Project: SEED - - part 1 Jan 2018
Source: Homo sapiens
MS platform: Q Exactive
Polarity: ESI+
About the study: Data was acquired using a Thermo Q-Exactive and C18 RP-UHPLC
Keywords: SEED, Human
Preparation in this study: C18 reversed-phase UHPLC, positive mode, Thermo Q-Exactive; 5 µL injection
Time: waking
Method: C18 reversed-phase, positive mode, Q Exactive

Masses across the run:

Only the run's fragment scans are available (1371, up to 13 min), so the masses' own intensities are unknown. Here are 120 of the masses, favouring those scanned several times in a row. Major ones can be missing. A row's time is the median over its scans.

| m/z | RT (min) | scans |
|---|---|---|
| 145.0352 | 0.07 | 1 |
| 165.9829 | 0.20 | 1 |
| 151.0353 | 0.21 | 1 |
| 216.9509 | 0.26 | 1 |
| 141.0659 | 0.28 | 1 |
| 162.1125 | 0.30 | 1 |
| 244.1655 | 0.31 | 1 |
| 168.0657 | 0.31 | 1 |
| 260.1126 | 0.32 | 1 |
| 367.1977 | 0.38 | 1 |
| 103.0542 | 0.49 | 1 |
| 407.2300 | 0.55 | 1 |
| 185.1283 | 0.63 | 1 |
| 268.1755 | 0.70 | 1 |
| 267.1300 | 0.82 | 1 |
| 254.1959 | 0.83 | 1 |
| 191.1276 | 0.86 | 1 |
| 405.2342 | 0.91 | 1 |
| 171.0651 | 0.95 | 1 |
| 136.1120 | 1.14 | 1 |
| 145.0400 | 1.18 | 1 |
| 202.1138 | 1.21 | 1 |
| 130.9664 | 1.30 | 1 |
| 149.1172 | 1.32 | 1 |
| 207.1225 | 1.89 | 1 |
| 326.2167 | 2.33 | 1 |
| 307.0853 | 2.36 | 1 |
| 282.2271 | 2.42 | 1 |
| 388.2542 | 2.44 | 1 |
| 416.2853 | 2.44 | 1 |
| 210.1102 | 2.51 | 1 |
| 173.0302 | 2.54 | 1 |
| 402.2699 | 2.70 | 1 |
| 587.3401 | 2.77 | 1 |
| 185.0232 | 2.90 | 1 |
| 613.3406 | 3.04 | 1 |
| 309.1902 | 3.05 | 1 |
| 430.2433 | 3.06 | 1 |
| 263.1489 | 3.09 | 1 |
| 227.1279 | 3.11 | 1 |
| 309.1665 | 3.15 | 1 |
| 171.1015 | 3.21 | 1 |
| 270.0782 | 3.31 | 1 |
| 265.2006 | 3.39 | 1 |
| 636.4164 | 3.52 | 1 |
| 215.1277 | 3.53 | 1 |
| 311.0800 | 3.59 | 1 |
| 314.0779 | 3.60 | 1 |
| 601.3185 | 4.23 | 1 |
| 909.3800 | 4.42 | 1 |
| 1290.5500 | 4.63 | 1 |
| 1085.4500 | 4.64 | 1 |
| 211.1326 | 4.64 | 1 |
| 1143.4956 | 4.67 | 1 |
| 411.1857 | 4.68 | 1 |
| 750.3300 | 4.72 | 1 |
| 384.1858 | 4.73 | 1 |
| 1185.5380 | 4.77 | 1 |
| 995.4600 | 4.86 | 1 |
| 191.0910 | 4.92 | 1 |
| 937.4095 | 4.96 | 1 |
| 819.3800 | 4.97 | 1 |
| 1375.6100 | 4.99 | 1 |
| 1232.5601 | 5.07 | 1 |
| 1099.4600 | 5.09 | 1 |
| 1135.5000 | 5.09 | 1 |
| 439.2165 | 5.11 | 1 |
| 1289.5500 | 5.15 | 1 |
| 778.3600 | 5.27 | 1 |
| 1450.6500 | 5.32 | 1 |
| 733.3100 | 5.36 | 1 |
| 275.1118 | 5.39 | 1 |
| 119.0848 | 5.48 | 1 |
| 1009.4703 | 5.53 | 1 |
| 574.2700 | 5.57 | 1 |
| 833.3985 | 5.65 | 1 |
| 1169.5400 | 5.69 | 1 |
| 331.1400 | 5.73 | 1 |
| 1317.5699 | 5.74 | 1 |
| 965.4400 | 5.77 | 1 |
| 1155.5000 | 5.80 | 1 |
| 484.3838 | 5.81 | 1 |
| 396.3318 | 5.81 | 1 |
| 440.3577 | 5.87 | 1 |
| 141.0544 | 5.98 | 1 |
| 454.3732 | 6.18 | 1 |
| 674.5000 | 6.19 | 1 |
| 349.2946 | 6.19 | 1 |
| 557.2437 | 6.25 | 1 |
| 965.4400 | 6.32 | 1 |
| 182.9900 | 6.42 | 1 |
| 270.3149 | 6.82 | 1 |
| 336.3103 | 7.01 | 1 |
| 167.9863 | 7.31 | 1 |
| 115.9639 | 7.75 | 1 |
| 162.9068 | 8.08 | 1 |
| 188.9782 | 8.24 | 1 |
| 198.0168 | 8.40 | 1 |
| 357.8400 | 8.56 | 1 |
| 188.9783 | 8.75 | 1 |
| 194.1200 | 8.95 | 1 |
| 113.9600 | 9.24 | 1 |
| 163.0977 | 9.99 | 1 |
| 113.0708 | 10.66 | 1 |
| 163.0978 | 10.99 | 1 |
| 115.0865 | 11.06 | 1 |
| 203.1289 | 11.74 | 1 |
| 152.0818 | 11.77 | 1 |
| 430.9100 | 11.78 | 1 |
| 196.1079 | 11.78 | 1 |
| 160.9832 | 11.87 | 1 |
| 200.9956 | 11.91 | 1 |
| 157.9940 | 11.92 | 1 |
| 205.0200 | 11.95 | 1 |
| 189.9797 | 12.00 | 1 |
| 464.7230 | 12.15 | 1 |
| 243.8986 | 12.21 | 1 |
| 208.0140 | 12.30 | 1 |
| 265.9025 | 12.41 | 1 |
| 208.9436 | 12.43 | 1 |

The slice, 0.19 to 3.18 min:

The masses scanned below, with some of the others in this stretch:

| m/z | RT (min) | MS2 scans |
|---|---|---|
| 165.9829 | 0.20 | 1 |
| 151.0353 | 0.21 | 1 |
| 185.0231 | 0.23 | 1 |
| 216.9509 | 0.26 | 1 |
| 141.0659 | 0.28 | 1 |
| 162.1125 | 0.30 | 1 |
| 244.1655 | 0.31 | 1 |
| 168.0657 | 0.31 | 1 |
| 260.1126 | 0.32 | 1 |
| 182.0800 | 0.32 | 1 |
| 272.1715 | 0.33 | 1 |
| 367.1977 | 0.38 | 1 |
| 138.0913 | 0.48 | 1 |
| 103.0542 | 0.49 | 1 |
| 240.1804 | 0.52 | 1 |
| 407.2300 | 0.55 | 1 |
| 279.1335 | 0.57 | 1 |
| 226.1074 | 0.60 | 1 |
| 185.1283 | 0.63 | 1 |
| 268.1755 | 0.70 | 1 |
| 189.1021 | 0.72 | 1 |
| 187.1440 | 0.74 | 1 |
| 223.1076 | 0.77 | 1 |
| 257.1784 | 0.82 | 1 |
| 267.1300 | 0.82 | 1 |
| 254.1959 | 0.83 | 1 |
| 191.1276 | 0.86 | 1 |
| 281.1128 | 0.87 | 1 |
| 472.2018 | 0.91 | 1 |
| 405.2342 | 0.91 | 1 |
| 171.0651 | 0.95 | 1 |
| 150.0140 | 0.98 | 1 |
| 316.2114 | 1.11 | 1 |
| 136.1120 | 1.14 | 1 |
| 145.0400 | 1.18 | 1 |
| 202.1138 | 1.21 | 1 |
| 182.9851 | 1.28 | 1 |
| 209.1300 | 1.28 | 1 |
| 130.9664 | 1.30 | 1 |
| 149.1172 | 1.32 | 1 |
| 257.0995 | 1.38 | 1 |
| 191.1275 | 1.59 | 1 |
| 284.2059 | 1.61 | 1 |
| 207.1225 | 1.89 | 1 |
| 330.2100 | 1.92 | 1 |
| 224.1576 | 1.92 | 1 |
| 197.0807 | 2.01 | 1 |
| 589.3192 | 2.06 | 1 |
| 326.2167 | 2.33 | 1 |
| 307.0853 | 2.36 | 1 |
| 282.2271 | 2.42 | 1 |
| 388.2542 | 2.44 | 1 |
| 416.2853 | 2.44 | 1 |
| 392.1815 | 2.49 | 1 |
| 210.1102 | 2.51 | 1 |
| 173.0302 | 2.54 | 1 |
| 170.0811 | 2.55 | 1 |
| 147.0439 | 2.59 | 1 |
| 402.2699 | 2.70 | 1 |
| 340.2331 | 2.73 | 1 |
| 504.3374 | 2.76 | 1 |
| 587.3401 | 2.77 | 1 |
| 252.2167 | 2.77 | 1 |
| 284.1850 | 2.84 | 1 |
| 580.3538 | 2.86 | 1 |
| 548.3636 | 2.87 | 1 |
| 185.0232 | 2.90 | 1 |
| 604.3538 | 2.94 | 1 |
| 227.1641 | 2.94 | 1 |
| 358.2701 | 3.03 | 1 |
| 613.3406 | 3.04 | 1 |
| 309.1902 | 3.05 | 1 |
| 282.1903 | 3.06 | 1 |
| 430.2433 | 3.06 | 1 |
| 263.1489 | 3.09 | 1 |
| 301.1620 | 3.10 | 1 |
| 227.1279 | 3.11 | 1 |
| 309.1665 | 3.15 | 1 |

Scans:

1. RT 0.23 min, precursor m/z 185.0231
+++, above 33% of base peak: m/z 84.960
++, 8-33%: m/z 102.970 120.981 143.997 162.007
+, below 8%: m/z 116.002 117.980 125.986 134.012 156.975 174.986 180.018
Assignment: Reads as calcium adduct ion (CaC5H9N2O3+).

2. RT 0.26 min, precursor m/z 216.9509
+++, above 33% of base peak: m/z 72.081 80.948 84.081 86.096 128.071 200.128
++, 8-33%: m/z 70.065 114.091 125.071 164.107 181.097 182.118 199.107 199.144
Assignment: Not annotated.

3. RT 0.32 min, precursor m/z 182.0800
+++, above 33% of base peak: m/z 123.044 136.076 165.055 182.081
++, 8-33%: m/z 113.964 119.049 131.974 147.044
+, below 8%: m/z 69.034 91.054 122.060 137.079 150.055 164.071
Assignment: Mass differences fit NH3 to 165.055, H2O + NH3 to 147.044, CH2O2 to 136.076. By mass alone: 136.076 C8H10NO+, 123.044 C7H7O2+, 91.054 C7H7+, 69.034 C4H5O+.

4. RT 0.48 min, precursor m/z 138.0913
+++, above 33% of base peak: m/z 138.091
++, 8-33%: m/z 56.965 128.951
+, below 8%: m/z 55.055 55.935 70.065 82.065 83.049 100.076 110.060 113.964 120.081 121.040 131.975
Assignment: Mass differences fit H2O to 120.081, C2H4 to 110.060. Fragments: 120.081 C8H10N+, 110.060 C6H8NO+, 100.076 C5H10NO+. C8H12NO+; most likely C8H11NO as [M+H]+. No structure assigned.

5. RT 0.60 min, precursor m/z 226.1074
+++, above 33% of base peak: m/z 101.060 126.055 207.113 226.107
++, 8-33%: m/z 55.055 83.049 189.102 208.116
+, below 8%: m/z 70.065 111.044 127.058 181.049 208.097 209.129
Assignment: Peaks explained: 126.055 C6H8NO2+, 101.060 C5H9O2+. C11H16NO4+; most likely C11H15NO4 as [M+H]+. No structure assigned.
Possible structures for C11H15NO4 [M+H]+ (probability): 5-(3-hydroxy-2-methyl-4-oxo-1-pyridinyl)pentanoic acid, Cc1c(O)c(=O)ccn1CCCCC(=O)O 17%; Cc1cc(O)cc(=O)n1CCCCC(=O)O (in silico) 6%; none of these 77%

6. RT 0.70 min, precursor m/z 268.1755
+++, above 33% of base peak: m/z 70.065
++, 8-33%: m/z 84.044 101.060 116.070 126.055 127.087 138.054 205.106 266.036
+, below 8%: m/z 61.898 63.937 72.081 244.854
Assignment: Composition C11H26NO6+; not identified further. A better scan would help confirm this.

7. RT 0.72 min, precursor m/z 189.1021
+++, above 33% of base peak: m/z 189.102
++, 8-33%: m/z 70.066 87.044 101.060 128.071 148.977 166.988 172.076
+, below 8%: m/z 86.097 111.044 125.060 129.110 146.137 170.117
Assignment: Mass differences fit NH3 to 172.076. Assigned ions: 172.076 C11H10NO+, 70.066 C4H8N+. Best ion formula, uncertain: C11H13N2O+.

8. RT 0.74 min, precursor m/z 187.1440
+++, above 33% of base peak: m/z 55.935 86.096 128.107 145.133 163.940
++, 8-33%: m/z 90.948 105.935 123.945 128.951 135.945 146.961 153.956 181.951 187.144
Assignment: Mass differences fit C2H2O to 145.133. Assigned product ions: 145.133 C7H17N2O+, 128.107 C7H14NO+, 86.096 C5H12N+. Best structure, with high confidence: N-(5-acetamidopentyl)acetamide, CC(=O)NCCCCCNC(C)=O (C9H18N2O2, [M+H]+).

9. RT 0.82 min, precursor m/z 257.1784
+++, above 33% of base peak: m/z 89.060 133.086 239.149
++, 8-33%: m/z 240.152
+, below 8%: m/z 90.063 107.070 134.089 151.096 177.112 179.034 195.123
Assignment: Likely pentaethylene glycol, OCCOCCOCCOCCOCCO (C10H22O6, [M+NH4]+). What was isolated is the M+1 isotope of that ion.

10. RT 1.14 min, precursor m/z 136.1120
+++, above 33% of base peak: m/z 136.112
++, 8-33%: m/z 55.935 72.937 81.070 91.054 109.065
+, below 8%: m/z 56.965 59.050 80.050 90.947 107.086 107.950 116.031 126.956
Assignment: Mass differences fit C2H7N to 91.054, C4H8 to 80.050. Composition C9H14N+; not identified further. A better scan would help confirm this.

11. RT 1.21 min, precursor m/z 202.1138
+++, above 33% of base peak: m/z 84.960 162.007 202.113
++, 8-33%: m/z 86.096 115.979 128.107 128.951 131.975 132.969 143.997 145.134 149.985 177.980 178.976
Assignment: By mass alone: 128.107 C7H14NO+.

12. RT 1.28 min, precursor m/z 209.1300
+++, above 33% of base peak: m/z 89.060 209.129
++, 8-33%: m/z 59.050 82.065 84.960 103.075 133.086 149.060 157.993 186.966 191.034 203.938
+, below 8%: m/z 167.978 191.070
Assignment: By mass alone: 103.075 C5H11O2+, 89.060 C4H9O2+, 82.065 C5H8N+, 59.050 C3H7O+.

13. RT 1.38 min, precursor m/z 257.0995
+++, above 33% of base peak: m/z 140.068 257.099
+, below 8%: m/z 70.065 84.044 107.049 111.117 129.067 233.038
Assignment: By mass alone: 107.049 C7H7O+, 84.044 C4H6NO+, 70.065 C4H8N+.

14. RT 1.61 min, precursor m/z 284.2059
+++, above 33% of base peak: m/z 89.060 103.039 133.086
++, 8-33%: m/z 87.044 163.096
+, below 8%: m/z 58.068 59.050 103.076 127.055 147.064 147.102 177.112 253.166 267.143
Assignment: Unknown.

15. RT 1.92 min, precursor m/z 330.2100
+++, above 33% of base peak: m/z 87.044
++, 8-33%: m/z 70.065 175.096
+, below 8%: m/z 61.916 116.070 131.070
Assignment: By mass alone: 116.070 C5H10NO2+, 87.044 C4H7O2+, 70.065 C4H8N+. Ranked ion formulas (unconfirmed): C17H32NO3S+, score 0.22.

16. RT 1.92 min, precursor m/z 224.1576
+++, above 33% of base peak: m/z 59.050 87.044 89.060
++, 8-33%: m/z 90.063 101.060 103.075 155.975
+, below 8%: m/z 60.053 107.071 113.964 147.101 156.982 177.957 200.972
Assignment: [M+H]+ of C10H22O5; a weak lead is Tetraglyme, COCCOCCOCCOCCOC or something close to it. Likely class: Organooxygen compounds. What was isolated is the M+1 isotope of that ion.

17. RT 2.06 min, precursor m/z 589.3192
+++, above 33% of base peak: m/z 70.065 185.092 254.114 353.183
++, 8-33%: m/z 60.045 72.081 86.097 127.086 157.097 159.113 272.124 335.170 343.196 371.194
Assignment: By mass alone: 157.097 C7H13N2O2+, 127.086 C6H11N2O+, 86.097 C5H12N+, 70.065 C4H8N+, 60.045 C2H6NO+. Ranked ion formulas (unconfirmed): C25H45N6O10+, score 0.15.

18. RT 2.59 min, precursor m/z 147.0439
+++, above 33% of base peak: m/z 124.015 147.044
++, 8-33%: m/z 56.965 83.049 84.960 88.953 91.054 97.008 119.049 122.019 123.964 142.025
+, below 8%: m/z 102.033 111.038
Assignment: Mass differences fit CO to 119.049. Fragments: 119.049 C8H7O+, 91.054 C7H7+. Composition C9H7O2+; not identified further. Much of the strong signal is not assigned to this ion.

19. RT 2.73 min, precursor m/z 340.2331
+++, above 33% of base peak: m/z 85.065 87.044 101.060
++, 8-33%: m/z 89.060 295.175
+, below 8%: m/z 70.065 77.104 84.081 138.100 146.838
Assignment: Assigned product ions: 101.060 C5H9O2+, 89.060 C4H9O2+, 87.044 C4H7O2+, 85.065 C5H9O+. Best ion formula, uncertain: C15H34NO7+.
Possible structures for C15H30O7 [M+NH4]+ (probability): C=C(C)OCCOCCOCCOCCOCCOCCO 17%; CC(=O)OCCOCCOCCOCCOCCOC(C)C 12%; none of these 71%

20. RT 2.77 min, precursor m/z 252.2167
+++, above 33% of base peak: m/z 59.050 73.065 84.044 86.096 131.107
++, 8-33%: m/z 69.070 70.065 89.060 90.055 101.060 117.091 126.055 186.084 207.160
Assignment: Mass differences fit C2H7N to 207.160. Composition C12H30NO4+; not identified further. Likely class: Organooxygen compounds. A better scan would help confirm this.

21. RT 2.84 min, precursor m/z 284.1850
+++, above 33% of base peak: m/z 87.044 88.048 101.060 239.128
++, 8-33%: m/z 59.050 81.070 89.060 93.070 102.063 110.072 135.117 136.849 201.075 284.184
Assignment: Mass differences fit C2H7N to 239.128. Fragments: 239.128 C13H19O4+, 87.044 C4H7O2+. Best ion formula, uncertain: C15H26NO4+.

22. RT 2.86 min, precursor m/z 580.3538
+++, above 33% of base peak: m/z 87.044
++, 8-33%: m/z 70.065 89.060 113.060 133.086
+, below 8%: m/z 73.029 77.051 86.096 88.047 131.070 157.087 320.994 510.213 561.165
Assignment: Fragments: 133.086 C6H13O3+, 131.070 C6H11O3+, 113.060 C6H9O2+, 89.060 C4H9O2+, 87.044 C4H7O2+. Best ion formula, uncertain: C24H54NO14+. Likely class: Organooxygen compounds.
Possible structures for C24H50O14 [M+NH4]+ (probability): OCCOCCOCCOCCOCCOCCOCCOCCOCCOCCOCCOCCOO 20%; OCCOCCOCCOCCOCCOCCOOCCOCCOCCOCCOCCOCCO 4%; none of these 76%

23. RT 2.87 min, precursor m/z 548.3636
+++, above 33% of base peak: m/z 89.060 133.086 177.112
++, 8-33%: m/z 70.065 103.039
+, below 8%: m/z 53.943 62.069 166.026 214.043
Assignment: Fragments: 177.112 C8H17O4+, 133.086 C6H13O3+, 103.039 C4H7O3+, 89.060 C4H9O2+, 70.065 C4H8N+. Best ion formula, uncertain: C24H54NO12+.

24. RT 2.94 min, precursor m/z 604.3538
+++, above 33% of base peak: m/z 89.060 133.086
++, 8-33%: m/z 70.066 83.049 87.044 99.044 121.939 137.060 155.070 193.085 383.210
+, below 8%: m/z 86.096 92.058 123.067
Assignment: Fragments: 155.070 C8H11O3+, 133.086 C6H13O3+, 99.044 C5H7O2+, 89.060 C4H9O2+. C26H54NO14+; most likely C26H50O14 as [M+NH4]+. No structure assigned.
Possible structures for C26H50O14 [M+NH4]+ (probability): OCCOCCOCCOCCOCCOC1COC2C(OCCOCCOCCOCCOCCO)COC12 (in silico) 11%; OCCOCCOCCOCCOCCOCCOC1COC2C(OCCOCCOCCOCCO)COC12 (in silico) 4%; none of these 85%

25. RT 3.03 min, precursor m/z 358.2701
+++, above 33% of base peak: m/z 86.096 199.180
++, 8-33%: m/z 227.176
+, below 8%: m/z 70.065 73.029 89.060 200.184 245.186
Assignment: Peaks explained: 227.176 C12H23N2O2+, 199.180 C11H23N2O+, 86.096 C5H12N+. C18H36N3O4+; most likely C18H35N3O4 as [M+H]+. No structure assigned.
Possible structures for C18H35N3O4 [M+H]+ (probability): Leu-leu-leu, CC(C)CC(N)C(=O)NC(CC(C)C)C(=O)NC(CC(C)C)C(=O)O 15%; Ile-Ile-Ile, CCC(C)C(N)C(=O)NC(C(=O)NC(C(=O)O)C(C)CC)C(C)CC 4%; none of these 81%

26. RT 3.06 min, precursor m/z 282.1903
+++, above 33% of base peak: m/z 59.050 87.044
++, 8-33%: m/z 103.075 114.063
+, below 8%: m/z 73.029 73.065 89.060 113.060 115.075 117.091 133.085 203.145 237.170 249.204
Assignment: Peaks explained: 103.075 C5H11O2+, 87.044 C4H7O2+, 73.029 C3H5O2+, 59.050 C3H7O+. C12H28NO6+; most likely C12H24O6 as [M+NH4]+. No structure assigned.

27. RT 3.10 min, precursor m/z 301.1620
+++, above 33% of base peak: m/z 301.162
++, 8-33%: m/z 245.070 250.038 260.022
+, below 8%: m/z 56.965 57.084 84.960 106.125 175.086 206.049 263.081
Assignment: Best ion formula, uncertain: C13H26NaO6+. This ion alone may not settle the call.

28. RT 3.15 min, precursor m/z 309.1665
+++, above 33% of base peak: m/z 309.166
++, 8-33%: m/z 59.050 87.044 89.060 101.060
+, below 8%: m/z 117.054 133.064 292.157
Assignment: Best ion formula, uncertain: C15H26NaO5+. This ion alone may not settle the call.

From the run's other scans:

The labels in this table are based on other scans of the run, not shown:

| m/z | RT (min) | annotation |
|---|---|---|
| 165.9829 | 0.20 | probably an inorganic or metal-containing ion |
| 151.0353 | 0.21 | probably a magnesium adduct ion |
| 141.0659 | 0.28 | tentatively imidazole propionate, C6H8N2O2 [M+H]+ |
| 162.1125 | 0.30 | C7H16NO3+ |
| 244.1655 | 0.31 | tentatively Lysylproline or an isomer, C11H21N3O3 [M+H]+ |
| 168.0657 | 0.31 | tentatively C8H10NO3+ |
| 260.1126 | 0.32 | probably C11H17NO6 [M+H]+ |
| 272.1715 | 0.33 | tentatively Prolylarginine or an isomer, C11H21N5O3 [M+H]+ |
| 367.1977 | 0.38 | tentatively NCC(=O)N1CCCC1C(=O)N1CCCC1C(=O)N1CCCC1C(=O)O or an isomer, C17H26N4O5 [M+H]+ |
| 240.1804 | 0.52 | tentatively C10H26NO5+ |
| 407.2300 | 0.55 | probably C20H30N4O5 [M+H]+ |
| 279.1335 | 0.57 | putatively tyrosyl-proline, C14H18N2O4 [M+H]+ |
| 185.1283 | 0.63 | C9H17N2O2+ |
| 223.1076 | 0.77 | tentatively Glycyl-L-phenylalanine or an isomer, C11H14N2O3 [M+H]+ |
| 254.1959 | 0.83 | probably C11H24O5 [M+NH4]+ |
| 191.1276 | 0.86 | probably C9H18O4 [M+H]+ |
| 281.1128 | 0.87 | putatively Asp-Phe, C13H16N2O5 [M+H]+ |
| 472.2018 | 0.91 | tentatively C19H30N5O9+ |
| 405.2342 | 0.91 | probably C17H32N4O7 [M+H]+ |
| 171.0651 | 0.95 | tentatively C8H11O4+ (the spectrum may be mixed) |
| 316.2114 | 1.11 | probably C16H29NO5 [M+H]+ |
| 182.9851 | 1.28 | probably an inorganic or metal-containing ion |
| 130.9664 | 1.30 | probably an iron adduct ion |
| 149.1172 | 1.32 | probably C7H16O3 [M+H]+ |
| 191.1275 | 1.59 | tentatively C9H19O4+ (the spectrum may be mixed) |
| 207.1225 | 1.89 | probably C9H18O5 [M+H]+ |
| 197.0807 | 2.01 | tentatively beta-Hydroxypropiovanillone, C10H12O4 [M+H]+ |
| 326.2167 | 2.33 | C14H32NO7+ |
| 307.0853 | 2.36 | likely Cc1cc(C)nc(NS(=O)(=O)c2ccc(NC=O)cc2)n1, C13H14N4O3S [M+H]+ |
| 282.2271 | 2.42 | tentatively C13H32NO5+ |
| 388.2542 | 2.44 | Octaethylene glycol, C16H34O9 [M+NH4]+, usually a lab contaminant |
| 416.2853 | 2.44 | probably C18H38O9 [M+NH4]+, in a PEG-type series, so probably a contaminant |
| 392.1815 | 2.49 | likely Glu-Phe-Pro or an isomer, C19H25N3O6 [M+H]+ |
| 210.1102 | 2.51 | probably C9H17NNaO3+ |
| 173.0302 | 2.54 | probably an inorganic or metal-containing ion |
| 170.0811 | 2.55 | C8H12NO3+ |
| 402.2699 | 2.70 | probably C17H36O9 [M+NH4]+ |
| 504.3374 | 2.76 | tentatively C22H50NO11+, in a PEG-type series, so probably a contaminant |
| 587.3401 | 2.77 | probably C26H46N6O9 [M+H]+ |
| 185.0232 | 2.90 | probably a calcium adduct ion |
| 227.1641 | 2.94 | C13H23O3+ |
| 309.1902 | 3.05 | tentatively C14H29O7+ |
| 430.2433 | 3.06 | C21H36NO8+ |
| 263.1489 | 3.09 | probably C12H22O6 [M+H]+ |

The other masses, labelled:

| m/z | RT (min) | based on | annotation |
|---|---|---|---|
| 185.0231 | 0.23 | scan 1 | probably a calcium adduct ion |
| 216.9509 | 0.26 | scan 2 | unlabelled |
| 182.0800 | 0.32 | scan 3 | unlabelled |
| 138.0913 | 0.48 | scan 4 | probably C8H11NO [M+H]+ |
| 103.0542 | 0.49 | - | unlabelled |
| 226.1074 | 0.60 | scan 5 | probably C11H15NO4 [M+H]+ |
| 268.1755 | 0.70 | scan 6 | probably C11H26NO6+ |
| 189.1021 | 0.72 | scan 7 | tentatively C11H13N2O+ |
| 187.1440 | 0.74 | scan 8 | likely N-(5-acetamidopentyl)acetamide, C9H18N2O2 [M+H]+ |
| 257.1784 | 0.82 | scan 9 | perhaps an isotope peak of C10H26NO6+ |
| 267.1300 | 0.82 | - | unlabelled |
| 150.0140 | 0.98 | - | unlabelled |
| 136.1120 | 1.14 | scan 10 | probably C9H14N+ |
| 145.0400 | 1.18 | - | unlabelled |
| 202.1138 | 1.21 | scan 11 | unlabelled |
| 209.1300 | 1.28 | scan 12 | unlabelled |
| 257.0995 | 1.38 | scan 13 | unlabelled |
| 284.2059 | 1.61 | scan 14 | unlabelled |
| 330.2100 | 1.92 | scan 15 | unlabelled |
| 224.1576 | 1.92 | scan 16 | perhaps an isotope peak of C10H23O5+ |
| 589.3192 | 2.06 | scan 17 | unlabelled |
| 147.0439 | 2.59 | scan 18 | probably C9H7O2+ (the spectrum may be mixed) |
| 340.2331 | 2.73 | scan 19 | tentatively C15H34NO7+ |
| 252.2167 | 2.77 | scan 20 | probably C12H30NO4+ |
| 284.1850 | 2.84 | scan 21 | tentatively C15H26NO4+ |
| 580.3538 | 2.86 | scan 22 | tentatively C24H54NO14+ |
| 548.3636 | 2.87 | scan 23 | tentatively C24H54NO12+, in a PEG-type series, so probably a contaminant |
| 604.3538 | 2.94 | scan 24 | probably C26H50O14 [M+NH4]+ |
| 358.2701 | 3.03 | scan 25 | probably C18H35N3O4 [M+H]+ |
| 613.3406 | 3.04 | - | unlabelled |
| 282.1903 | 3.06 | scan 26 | probably C12H24O6 [M+NH4]+ |
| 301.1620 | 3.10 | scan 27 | tentatively C13H26NaO6+ |
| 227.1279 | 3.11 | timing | probably [M+H-2H2O]+ of the molecule that gives 263.1489 (C12H22O6) |
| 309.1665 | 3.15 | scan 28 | tentatively C15H26NaO5+ |

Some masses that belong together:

- At 3.09 min, 2 masses probably come from one molecule, C12H22O6: 263.1489 [M+H]+ and 227.1279 [M+H-2H2O]+.